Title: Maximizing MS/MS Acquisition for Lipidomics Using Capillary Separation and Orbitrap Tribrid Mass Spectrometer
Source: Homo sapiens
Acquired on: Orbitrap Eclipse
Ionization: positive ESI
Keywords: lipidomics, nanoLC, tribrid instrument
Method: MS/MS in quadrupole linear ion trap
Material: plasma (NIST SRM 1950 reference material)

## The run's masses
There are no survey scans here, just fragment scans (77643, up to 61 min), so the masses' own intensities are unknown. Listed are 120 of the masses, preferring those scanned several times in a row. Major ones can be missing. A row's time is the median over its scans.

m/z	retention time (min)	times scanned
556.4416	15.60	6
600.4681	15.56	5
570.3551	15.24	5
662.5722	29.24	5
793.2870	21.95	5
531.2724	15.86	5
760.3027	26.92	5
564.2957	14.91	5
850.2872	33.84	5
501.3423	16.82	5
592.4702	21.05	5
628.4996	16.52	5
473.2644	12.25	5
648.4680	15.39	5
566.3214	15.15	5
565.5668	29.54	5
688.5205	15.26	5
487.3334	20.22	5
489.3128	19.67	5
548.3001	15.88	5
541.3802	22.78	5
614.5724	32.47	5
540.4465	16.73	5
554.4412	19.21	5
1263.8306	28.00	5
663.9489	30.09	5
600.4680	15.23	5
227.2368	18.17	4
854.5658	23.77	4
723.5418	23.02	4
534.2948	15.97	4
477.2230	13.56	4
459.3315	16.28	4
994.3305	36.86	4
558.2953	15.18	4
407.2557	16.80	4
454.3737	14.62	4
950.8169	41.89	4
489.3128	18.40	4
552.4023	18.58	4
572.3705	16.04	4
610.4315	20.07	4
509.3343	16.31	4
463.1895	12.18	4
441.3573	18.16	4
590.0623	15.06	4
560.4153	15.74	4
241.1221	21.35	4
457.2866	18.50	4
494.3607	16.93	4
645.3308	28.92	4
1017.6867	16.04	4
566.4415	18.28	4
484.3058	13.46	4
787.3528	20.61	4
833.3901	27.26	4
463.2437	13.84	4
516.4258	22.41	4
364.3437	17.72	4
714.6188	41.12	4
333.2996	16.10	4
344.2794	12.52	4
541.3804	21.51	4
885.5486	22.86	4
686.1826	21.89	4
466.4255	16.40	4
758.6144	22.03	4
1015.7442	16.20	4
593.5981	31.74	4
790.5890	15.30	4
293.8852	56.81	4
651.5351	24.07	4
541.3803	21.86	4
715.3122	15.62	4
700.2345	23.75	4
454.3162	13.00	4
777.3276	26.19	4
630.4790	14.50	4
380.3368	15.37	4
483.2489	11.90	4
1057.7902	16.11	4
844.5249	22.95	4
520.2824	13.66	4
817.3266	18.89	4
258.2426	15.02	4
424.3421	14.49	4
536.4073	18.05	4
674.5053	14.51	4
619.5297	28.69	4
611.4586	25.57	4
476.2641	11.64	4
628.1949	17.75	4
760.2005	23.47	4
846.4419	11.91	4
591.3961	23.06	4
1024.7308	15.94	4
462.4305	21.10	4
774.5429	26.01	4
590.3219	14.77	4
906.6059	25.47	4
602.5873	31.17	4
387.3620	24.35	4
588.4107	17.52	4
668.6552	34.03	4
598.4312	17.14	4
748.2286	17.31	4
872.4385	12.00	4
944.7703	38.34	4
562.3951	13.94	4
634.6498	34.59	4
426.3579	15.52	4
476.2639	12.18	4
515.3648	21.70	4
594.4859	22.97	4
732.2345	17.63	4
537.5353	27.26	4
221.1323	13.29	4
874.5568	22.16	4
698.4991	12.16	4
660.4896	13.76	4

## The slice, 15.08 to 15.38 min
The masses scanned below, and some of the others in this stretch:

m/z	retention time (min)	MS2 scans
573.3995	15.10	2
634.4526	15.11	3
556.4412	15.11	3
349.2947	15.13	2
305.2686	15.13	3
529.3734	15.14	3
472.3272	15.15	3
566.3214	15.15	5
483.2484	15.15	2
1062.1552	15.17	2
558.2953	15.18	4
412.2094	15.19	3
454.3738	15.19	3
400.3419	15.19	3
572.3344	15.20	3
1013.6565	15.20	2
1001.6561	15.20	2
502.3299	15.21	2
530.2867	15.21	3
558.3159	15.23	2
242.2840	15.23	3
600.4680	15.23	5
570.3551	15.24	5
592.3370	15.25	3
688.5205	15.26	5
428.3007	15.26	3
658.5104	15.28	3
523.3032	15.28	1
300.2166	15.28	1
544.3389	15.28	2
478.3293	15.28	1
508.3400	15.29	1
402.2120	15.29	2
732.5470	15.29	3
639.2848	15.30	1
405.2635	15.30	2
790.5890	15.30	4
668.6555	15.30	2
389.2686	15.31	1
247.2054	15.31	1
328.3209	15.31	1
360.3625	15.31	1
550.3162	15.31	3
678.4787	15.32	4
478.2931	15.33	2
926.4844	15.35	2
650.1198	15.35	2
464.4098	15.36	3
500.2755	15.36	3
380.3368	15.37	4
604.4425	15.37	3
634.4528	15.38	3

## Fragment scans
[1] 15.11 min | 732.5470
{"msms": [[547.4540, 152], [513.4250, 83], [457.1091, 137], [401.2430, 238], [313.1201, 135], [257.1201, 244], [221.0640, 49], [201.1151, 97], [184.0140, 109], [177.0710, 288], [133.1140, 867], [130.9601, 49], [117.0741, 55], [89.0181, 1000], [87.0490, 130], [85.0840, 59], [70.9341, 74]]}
Composition C36H78NO13+; not identified further. A better scan would help confirm this. Much of the strong signal is not assigned to this ion.

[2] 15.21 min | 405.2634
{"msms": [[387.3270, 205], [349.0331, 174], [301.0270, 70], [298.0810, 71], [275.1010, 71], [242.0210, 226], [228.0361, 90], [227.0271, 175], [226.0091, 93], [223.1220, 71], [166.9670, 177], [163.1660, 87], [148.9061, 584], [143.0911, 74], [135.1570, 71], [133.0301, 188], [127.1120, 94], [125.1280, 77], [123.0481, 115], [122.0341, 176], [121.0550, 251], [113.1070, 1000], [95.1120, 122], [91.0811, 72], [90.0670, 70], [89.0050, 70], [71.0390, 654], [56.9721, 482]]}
Best ion formula, uncertain: C24H37O5+. A better scan would help confirm this. Much of the strong signal is not assigned to this ion.

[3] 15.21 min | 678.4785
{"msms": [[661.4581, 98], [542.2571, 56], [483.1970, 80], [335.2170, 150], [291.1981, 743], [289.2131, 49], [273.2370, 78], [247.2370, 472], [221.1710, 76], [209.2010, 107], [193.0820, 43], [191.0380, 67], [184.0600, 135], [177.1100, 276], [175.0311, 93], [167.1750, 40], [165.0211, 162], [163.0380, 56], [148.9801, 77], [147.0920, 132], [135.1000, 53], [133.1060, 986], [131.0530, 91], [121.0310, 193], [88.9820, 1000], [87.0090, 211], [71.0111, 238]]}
Composition C35H68NO11+; not identified further. A better scan would help confirm this. Much of the strong signal is not assigned to this ion.

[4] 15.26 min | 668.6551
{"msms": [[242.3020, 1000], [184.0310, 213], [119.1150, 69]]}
Best ion formula, uncertain: C42H86NO4+. Much of the strong signal is not assigned to this ion.

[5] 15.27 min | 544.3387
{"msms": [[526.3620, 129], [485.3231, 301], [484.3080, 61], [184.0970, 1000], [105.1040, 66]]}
Likely the lipid LPC 20:4 (C28H50NO7P, [M+H]+). A better scan would help confirm this. Estimated probability 0.71.
Annotated peaks:
  184.0970 C9H14NO3+

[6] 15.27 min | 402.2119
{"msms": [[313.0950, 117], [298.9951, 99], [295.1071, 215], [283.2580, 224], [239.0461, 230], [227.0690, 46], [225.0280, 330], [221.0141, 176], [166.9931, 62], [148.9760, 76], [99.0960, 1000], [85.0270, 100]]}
Reads as siloxane background ion. A better scan would help confirm this. Estimated probability 0.93.

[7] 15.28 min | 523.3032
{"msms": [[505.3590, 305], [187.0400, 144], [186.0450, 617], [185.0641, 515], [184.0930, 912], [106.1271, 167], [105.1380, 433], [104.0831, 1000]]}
Best ion formula, uncertain: C27H48KO7+. This ion alone may not settle the call.

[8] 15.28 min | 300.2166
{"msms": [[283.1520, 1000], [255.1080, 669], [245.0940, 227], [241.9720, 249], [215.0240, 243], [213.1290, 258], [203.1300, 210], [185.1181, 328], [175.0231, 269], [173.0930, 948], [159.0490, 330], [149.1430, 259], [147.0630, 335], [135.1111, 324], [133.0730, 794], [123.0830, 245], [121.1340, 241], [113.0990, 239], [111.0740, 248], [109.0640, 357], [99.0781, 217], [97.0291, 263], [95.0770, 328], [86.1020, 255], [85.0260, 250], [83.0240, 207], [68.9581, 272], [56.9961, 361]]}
No annotation.

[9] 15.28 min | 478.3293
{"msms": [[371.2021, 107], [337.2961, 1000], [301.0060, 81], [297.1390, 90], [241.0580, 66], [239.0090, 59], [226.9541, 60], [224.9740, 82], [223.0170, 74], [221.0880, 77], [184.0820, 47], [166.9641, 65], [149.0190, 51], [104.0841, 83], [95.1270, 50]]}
Best ion formula, uncertain: C24H49NO6P+. This ion alone may not settle the call. Estimated probability 0.55.

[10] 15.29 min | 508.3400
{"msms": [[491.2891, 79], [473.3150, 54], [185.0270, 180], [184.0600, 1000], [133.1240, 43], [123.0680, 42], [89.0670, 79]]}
Best ion formula, uncertain: C25H51NO7P+. A better scan would help confirm this. Estimated probability 0.79.
Annotated peaks:
  184.0600 C8H10NO4+

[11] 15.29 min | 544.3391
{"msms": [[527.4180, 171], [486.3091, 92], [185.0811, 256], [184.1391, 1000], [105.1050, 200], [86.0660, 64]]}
Composition C28H51NO7P+; not identified further. A better scan would help confirm this.

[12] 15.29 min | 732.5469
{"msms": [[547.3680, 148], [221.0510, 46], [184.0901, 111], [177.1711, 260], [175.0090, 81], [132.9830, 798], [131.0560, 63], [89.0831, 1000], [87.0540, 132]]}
Best ion formula, uncertain: C36H78NO13+. A better scan would help confirm this.

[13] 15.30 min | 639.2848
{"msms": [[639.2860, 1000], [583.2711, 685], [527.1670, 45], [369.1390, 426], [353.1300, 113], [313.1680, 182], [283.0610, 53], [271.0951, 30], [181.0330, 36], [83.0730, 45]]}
Ranked ion formulas (unconfirmed): C27H44N4NaO12+, score 0.09.

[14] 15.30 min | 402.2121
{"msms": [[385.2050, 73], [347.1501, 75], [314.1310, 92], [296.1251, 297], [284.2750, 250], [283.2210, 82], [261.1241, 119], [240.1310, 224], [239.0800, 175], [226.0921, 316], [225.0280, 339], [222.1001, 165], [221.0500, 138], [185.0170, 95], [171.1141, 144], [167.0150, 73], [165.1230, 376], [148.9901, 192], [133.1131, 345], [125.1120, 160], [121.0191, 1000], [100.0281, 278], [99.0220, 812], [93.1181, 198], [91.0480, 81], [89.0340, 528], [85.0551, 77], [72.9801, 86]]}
Reads as siloxane background ion. A better scan would help confirm this. Estimated probability 0.93.

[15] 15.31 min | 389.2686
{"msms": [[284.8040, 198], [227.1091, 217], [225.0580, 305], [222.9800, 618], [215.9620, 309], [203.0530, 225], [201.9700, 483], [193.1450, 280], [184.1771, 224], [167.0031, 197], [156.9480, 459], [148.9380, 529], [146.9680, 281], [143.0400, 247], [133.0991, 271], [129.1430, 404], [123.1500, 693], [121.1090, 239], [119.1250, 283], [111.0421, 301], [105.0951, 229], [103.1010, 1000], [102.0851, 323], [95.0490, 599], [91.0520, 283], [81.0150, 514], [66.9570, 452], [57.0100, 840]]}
Best ion formula, uncertain: C24H37O4+.

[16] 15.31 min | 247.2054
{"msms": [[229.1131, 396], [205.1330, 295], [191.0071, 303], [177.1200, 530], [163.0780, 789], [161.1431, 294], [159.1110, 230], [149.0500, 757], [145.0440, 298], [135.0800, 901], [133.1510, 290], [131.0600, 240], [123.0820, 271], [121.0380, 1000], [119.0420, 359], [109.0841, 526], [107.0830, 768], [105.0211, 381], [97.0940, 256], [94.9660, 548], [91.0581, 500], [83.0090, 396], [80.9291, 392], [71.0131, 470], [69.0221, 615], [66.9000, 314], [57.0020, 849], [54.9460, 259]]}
Not annotated.

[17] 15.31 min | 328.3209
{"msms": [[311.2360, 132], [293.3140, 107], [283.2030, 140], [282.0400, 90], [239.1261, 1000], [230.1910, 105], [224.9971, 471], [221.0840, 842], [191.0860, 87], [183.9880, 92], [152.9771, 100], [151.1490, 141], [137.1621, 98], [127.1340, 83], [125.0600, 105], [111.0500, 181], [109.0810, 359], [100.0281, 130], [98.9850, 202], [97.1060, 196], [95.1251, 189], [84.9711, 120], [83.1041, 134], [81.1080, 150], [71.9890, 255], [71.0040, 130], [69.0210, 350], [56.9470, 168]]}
Best ion formula, uncertain: C20H42NO2+. Much of the strong signal is not assigned to this ion.

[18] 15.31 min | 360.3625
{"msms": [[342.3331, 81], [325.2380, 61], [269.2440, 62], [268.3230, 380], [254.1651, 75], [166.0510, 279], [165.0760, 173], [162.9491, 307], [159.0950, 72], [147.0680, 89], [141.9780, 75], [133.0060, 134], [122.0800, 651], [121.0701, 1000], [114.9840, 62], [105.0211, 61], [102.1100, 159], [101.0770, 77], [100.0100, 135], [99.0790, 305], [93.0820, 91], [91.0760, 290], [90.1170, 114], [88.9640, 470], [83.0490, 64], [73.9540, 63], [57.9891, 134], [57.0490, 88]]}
Best ion formula, uncertain: C25H46N+. Much of the strong signal is not assigned to this ion.

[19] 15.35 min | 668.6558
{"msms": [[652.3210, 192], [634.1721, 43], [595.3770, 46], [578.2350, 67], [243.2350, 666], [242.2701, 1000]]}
Best ion formula, uncertain: C42H86NO4+. Much of the strong signal is not assigned to this ion.

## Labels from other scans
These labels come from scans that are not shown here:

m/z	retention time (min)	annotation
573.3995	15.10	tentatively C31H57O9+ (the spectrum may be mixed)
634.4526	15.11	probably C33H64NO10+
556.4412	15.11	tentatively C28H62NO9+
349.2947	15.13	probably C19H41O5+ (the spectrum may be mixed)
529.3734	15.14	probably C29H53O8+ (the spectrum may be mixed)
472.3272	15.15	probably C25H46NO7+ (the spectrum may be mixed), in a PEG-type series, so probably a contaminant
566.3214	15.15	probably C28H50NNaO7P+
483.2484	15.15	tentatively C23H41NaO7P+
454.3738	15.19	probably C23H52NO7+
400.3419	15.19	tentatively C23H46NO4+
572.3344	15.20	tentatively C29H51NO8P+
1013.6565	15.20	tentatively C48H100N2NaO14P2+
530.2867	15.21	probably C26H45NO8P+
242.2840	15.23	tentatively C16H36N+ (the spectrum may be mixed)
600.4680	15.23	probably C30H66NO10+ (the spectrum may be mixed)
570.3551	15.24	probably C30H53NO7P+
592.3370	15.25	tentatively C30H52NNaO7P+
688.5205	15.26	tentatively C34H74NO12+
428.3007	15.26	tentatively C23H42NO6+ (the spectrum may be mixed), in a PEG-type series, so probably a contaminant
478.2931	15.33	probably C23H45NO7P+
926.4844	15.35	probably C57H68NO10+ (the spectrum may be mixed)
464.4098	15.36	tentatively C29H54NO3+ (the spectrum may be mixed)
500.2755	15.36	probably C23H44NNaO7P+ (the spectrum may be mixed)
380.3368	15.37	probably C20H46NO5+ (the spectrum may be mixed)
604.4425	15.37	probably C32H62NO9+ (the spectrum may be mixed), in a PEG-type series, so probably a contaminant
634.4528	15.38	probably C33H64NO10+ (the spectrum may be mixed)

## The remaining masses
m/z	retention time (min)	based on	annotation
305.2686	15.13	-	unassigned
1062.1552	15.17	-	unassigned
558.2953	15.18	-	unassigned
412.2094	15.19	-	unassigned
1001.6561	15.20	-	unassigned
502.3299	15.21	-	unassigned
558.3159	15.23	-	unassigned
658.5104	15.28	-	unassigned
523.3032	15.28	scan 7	tentatively C27H48KO7+
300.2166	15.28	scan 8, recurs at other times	unassigned (perhaps background, or a peak's tail)
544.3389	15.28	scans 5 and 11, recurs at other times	likely LPC 20:4, C28H50NO7P [M+H]+ (perhaps background, or a peak's tail)
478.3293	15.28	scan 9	tentatively C24H49NO6P+
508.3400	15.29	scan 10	tentatively C25H51NO7P+
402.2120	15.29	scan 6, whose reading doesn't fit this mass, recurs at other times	unassigned (perhaps background, or a peak's tail)
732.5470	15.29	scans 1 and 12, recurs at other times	probably C36H78NO13+ (the spectrum may be mixed) (perhaps background, or a peak's tail)
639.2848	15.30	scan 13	unassigned
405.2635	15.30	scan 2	tentatively C24H37O5+ (the spectrum may be mixed)
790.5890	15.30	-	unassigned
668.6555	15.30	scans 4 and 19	tentatively C42H86NO4+ (the spectrum may be mixed)
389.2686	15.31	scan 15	tentatively C24H37O4+
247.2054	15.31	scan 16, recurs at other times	unassigned (perhaps background, or a peak's tail)
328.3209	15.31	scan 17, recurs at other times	tentatively C20H42NO2+ (the spectrum may be mixed) (perhaps background, or a peak's tail)
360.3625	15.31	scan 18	tentatively C25H46N+ (the spectrum may be mixed)
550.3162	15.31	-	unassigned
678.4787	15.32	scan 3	probably C35H68NO11+ (the spectrum may be mixed)
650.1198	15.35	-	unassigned